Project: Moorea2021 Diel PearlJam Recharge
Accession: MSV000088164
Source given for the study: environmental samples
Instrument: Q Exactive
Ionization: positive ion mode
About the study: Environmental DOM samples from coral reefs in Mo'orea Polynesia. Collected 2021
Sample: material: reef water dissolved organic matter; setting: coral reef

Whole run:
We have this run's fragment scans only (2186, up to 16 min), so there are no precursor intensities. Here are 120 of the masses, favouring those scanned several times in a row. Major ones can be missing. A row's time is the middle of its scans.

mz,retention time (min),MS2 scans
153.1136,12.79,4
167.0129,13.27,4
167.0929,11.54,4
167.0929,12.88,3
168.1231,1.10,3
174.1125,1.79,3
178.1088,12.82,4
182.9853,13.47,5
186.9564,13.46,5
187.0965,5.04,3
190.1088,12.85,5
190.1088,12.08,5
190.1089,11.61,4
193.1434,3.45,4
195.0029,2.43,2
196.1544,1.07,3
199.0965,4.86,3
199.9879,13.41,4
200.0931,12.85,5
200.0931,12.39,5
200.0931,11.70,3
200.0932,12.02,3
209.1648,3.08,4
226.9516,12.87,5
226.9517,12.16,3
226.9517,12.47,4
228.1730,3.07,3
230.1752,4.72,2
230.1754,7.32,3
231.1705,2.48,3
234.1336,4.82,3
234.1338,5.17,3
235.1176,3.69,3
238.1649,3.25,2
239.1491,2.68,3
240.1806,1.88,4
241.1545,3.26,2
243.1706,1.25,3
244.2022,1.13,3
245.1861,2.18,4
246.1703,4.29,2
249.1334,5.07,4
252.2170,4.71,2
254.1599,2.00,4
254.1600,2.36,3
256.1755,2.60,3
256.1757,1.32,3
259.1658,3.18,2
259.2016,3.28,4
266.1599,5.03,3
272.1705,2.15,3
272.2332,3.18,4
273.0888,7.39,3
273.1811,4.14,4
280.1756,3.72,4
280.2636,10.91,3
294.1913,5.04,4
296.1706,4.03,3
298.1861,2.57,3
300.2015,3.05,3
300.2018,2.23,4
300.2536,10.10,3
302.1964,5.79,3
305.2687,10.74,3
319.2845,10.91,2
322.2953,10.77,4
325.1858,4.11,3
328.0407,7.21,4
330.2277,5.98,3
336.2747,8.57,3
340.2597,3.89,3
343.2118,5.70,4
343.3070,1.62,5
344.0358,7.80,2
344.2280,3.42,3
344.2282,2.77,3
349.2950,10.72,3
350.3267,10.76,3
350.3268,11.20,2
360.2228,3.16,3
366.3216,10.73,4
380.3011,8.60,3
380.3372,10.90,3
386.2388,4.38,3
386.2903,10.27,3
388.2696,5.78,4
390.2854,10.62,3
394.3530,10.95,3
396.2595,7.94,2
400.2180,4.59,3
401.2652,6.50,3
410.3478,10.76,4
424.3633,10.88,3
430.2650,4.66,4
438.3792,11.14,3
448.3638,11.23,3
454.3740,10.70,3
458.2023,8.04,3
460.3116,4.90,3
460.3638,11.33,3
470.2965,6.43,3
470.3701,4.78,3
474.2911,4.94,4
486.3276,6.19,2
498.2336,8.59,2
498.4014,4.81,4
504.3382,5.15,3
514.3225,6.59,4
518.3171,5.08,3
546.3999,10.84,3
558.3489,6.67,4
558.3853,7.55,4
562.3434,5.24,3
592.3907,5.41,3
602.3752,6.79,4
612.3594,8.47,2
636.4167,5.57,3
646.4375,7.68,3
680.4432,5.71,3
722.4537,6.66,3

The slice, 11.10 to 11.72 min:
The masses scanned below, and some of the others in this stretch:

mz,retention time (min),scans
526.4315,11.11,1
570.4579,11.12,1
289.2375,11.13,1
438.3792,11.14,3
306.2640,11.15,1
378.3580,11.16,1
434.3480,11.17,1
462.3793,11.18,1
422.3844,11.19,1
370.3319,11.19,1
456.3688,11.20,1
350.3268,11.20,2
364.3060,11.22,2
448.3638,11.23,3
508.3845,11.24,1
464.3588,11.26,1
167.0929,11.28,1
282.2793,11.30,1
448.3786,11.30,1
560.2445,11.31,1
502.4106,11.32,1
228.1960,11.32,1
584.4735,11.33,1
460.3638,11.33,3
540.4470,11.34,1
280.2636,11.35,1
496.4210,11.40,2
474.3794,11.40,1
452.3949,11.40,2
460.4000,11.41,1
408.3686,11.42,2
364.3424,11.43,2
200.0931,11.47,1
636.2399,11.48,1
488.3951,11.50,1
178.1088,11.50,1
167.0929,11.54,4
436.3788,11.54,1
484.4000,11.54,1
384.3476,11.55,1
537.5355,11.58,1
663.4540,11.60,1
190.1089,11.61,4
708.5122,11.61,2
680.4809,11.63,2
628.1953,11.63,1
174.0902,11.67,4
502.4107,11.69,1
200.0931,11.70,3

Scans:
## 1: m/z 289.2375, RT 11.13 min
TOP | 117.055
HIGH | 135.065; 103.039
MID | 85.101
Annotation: Ion C16H33O4+, likely [M+H]+ of C16H32O4; structure open. (p = 0.96)

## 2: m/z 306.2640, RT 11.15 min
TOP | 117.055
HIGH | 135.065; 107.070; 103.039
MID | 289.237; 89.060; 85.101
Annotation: Elutes with scan 1, and together they fit one molecule, C16H32O4, as [M+H]+ there and [M+NH4]+ here. That would make the ion C16H36NO4+.

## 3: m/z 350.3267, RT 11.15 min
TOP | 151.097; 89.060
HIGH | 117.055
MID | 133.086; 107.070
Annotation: Ion C19H44NO4+, likely [M+NH4]+ of C19H40O4; structure open. (p = 0.98). Likely class: Organooxygen compounds.
Possible structures for C19H40O4 [M+NH4]+ (probability): 0.48 2-[2-(2-tridecoxyethoxy)ethoxy]ethanol, CCCCCCCCCCCCCOCCOCCOCCO; 0.52 not listed

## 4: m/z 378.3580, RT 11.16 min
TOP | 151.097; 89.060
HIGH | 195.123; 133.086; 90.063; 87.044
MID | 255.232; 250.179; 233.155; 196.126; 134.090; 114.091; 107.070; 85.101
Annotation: [M+NH4]+ of C21H44O4; a weak lead is 2-[2-(2-pentadecoxyethoxy)ethoxy]ethanol, CCCCCCCCCCCCCCCOCCOCCOCCO or something close to it. (p = 0.50)

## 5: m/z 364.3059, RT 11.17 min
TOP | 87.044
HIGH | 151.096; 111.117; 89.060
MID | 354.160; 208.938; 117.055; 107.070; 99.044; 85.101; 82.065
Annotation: The ion is C19H42NO5+. (p = 0.98)

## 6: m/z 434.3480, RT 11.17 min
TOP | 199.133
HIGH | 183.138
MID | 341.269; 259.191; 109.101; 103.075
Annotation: Best ion formula, uncertain: C23H48NO6+. (p = 0.81)

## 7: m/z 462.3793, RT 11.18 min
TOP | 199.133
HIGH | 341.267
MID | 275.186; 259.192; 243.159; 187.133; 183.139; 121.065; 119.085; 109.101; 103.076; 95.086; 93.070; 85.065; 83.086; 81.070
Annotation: Best ion formula, uncertain: C25H52NO6+. This ion alone may not settle the call. (p = 0.68)

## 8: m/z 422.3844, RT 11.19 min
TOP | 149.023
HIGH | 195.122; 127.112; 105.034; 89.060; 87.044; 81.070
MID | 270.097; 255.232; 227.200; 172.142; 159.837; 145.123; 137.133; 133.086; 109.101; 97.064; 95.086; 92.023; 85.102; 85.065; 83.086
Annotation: Best ion formula, uncertain: C23H52NO5+. A better scan would help confirm this.

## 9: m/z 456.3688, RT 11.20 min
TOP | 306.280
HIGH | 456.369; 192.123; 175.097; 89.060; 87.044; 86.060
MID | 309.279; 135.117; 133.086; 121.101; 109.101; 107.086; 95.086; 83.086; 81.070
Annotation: Ion C26H50NO5+, likely [M+H]+ of C26H49NO5; structure open. (p = 0.71)

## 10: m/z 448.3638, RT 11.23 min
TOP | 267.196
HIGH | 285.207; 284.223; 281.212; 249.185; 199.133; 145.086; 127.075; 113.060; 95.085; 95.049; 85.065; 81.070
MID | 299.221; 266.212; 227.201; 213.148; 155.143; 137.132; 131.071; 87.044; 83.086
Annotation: Ion C24H50NO6+, likely [M+NH4]+ of C24H46O6; structure open. A better scan would help confirm this. (p = 0.72)

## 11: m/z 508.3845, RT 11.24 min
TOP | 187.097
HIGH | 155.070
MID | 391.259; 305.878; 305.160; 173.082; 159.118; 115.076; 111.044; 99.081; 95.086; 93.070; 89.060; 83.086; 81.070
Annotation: [M+NH4]+ of C26H50O8; a weak lead is CCCCCCCCCCCCOCCOCCOCCOCCOC(=O)CCCCC(=O)O or something close to it. (p = 0.52) Likely class: Fatty Acyls.

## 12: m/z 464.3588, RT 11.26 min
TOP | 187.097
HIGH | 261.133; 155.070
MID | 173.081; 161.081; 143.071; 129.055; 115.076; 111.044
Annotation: Ion C24H50NO7+, likely [M+NH4]+ of C24H46O7; structure open. (p = 0.96).
Possible structures for C24H46O7 [M+NH4]+ (probability): 0.13 CCCCCCCCCCCOCCOCCOCCOC(=O)CCCCCC(=O)O (in silico); 0.06 6-[2-[2-(2-dodecoxyethoxy)ethoxy]ethoxy]-6-oxohexanoic acid, CCCCCCCCCCCCOCCOCCOCCOC(=O)CCCCC(=O)O; 0.81 not listed

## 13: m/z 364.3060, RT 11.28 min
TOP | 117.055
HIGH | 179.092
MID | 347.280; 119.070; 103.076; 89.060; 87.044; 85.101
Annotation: [M+NH4]+ of C19H38O5; a weak lead is methyl 2-[2-(2-dodecoxyethoxy)ethoxy]acetate, CCCCCCCCCCCCOCCOCCOCC(=O)OC or something close to it. (p = 0.55)

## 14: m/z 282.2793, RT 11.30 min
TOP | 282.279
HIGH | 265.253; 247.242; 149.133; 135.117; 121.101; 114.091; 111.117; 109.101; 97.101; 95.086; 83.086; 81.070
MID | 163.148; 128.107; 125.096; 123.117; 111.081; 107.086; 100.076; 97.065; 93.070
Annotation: A weak lead: FA 18:1 amide, C18H35NO, [M+H]+. (p = 0.64)

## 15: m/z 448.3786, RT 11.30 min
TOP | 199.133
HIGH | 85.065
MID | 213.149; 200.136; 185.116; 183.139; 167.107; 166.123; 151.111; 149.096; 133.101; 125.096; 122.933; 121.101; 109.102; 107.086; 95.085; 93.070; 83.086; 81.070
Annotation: Best ion formula, uncertain: C28H50NO3+. (p = 0.75)

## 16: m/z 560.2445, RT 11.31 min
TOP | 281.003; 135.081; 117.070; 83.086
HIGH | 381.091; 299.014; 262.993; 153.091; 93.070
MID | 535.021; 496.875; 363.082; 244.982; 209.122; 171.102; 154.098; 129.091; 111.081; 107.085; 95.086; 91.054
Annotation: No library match. Formula candidates: C24H38N3O12+ 0.18. Low-mass fragments fit 135.081 C9H11O+, 117.070 C9H9+, 107.085 C8H11+, 93.070 C7H9+, 83.086 C6H11+.

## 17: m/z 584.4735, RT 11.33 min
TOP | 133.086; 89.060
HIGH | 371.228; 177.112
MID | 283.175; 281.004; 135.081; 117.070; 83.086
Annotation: [M+NH4]+ of C30H62O9; a weak lead is CCCCCCCCCCCCCCOCCOCCOCCOCCOCCOCCOCCOCCO or something close to it. (p = 0.58) Likely class: Organooxygen compounds.

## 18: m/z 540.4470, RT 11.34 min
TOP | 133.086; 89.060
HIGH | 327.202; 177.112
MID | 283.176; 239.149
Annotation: [M+NH4]+ of C28H58O8; a weak lead is CCCCCCCCCCCCCCOCCOCCOCCOCCOCCOCCOCCO or something close to it. (p = 0.61) Likely class: Organooxygen compounds.

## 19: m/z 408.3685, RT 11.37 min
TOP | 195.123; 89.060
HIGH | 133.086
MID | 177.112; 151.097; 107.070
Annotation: [M+NH4]+ of C22H46O5; a weak lead is 2-[2-[2-(2-tetradecoxyethoxy)ethoxy]ethoxy]ethanol, CCCCCCCCCCCCCCOCCOCCOCCOCCO or something close to it. (p = 0.65)

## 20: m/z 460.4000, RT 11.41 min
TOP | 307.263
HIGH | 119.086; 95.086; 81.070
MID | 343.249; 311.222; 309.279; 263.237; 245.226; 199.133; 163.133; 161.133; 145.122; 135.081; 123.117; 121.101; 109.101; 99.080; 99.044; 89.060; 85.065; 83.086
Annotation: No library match. Formula candidates: C26H54NO5+ 0.34. Low-mass fragments fit 135.081 C9H11O+, 119.086 C9H11+, 109.101 C8H13+, 95.086 C7H11+, 81.070 C6H9+.

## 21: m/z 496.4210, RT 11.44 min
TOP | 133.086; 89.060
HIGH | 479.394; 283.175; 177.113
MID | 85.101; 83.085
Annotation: Ion C26H58NO7+, likely [M+NH4]+ of C26H54O7; structure open. (p = 0.90) Likely class: Organooxygen compounds.

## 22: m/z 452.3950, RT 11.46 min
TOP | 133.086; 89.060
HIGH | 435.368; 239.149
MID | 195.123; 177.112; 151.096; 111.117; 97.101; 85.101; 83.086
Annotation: Likely CCCCCCCCCCCCCCOCCOCCOCCOCCOCCO or a close isomer (C24H50O6, [M+NH4]+). (p = 0.73) Likely class: Organooxygen compounds.

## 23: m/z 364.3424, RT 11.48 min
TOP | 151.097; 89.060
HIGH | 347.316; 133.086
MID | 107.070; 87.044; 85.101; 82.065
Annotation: [M+NH4]+ of C20H42O4; a weak lead is 2-[2-(2-tetradecoxyethoxy)ethoxy]ethanol, CCCCCCCCCCCCCCOCCOCCOCCO or something close to it. (p = 0.60) Likely class: Organooxygen compounds.

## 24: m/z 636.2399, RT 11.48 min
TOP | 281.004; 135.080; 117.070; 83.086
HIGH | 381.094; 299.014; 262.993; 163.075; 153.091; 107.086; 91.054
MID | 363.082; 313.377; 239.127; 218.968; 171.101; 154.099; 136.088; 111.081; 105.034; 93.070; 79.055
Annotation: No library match. Formula candidates: C29H38N3O13+ 0.26. Low-mass fragments fit 153.091 C9H13O2+, 135.080 C9H11O+, 117.070 C9H9+, 107.086 C8H11+, 83.086 C6H11+.

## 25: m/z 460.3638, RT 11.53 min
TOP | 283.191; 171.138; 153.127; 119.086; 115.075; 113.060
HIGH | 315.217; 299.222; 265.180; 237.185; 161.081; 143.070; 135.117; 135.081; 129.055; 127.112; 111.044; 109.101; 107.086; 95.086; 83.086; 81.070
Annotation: Best ion formula, uncertain: C25H50NO6+. (p = 0.52)

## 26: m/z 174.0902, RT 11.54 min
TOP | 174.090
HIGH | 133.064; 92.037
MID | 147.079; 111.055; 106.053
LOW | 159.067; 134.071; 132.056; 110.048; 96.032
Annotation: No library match. No confident formula. Precursor loses HCN to 147.079. Low-mass fragments fit 134.071 C7H8N3+, 132.056 C7H6N3+.

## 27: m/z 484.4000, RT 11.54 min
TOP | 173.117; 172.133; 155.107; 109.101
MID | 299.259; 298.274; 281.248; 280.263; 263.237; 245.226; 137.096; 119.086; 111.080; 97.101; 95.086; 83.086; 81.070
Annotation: Best ion formula, uncertain: C28H54NO5+. (p = 0.90)

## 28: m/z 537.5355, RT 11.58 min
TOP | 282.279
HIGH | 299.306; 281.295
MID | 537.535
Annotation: Likely N-[2-(hexadecanoylamino)ethyl]hexadecanamide, CCCCCCCCCCCCCCCC(=O)NCCNC(=O)CCCCCCCCCCCCCCC or a close isomer (C34H68N2O2, [M+H]+). (p = 0.73)

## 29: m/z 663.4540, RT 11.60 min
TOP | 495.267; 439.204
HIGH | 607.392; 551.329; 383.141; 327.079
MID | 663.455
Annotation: Level 2: Tris(2,4-di-tert-butylphenyl)phosphate | C42H63O4P | [M+H]+ | CC(C)(C)c1ccc(OP(=O)(Oc2ccc(C(C)(C)C)cc2C(C)(C)C)Oc2ccc(C(C)(C)C)cc2C(C)(C)C)c(C(C)(C)C)c1

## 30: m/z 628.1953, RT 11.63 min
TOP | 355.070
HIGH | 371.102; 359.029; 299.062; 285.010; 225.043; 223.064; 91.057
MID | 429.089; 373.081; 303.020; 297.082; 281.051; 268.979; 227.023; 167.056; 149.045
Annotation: Likely siloxane background ion. (p = 0.95)

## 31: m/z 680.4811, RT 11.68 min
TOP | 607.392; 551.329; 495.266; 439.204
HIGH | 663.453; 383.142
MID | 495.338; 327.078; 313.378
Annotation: Appears at about the same time as scan 29, and together they fit one molecule, C42H63O4P, as [M+H]+ there and [M+NH4]+ here. Likely Tris(2,4-di-tert-butylphenyl)phosphate, CC(C)(C)c1ccc(OP(=O)(Oc2ccc(C(C)(C)C)cc2C(C)(C)C)Oc2ccc(C(C)(C)C)cc2C(C)(C)C)c(C(C)(C)C)c1 (C42H63O4P, [M+NH4]+). (p = 0.84).
Possible structures for C42H63O4P [M+NH4]+ (probability): 0.84 Tris(2,4-di-tert-butylphenyl)phosphate, CC(C)(C)c1ccc(OP(=O)(Oc2ccc(C(C)(C)C)cc2C(C)(C)C)Oc2ccc(C(C)(C)C)cc2C(C)(C)C)c(C(C)(C)C)c1; 0.16 not listed

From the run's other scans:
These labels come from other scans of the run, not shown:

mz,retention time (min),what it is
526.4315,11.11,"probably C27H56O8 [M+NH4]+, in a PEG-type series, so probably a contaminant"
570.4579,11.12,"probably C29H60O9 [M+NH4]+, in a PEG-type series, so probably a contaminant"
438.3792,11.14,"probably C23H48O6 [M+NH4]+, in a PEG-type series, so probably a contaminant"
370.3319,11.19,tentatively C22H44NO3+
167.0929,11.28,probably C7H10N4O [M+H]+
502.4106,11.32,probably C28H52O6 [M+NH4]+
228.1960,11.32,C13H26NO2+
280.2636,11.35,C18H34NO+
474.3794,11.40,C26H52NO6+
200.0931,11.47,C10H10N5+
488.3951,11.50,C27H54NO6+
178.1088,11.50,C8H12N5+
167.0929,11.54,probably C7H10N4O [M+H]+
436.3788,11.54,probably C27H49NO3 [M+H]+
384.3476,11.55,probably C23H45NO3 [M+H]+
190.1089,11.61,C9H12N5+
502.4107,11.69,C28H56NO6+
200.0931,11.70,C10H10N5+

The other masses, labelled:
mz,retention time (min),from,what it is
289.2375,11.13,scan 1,probably C16H32O4 [M+H]+
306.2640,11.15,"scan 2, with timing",probably [M+NH4]+ of the molecule that gives 289.2375 (C16H32O4)
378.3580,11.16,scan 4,"tentatively 2-[2-(2-pentadecoxyethoxy)ethoxy]ethanol or an isomer, C21H44O4 [M+NH4]+, usually a lab contaminant"
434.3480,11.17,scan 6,tentatively C23H48NO6+
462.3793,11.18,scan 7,tentatively C25H52NO6+
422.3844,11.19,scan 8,tentatively C23H52NO5+
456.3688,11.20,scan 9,probably C26H49NO5 [M+H]+
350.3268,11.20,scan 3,"probably C19H40O4 [M+NH4]+, in a PEG-type series, so probably a contaminant"
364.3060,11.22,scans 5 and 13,"tentatively methyl 2-[2-(2-dodecoxyethoxy)ethoxy]acetate or an isomer, C19H38O5 [M+NH4]+, usually a lab contaminant"
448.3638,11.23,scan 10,probably C24H46O6 [M+NH4]+
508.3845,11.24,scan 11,"tentatively CCCCCCCCCCCCOCCOCCOCCOCCOC(=O)CCCCC(=O)O or an isomer, C26H50O8 [M+NH4]+, usually a lab contaminant"
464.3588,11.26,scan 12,probably C24H46O7 [M+NH4]+
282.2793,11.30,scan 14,"tentatively FA 18:1 amide, C18H35NO [M+H]+, usually a lab contaminant"
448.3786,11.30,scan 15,tentatively C28H50NO3+
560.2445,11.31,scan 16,not assigned
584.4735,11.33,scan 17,"tentatively CCCCCCCCCCCCCCOCCOCCOCCOCCOCCOCCOCCOCCO or an isomer, C30H62O9 [M+NH4]+, usually a lab contaminant"
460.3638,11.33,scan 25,tentatively C25H50NO6+
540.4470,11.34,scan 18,"tentatively CCCCCCCCCCCCCCOCCOCCOCCOCCOCCOCCOCCO or an isomer, C28H58O8 [M+NH4]+, usually a lab contaminant"
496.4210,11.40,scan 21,"probably C26H54O7 [M+NH4]+, in a PEG-type series, so probably a contaminant"
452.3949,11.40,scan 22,"likely CCCCCCCCCCCCCCOCCOCCOCCOCCOCCO or an isomer, C24H50O6 [M+NH4]+, usually a lab contaminant"
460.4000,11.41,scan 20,not assigned
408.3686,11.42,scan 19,"tentatively 2-[2-[2-(2-tetradecoxyethoxy)ethoxy]ethoxy]ethanol or an isomer, C22H46O5 [M+NH4]+, usually a lab contaminant"
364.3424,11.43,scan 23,"tentatively 2-[2-(2-tetradecoxyethoxy)ethoxy]ethanol or an isomer, C20H42O4 [M+NH4]+, usually a lab contaminant"
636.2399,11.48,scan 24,not assigned
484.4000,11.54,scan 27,tentatively C28H54NO5+
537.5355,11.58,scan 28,"likely N-[2-(hexadecanoylamino)ethyl]hexadecanamide or an isomer, C34H68N2O2 [M+H]+, usually a lab contaminant"
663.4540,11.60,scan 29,"putatively Tris(2,4-di-tert-butylphenyl)phosphate, C42H63O4P [M+H]+, usually a lab contaminant"
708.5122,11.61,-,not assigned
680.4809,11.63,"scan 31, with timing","probably [M+NH4]+ of the molecule that gives 663.4540 (putatively Tris(2,4-di-tert-butylphenyl)phosphate), usually a lab contaminant"
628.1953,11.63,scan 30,probably a siloxane background ion
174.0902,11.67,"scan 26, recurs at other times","not assigned (perhaps background, or a peak's tail)"

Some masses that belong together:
- At 11.13 min, 2 masses probably come from one molecule, C16H32O4: 289.2375 [M+H]+ and 306.2640 [M+NH4]+.
- At 11.60 min, 2 masses probably come from one molecule, putatively Tris(2,4-di-tert-butylphenyl)phosphate (C42H63O4P), usually a lab contaminant: 663.4540 [M+H]+ and 680.4809 [M+NH4]+.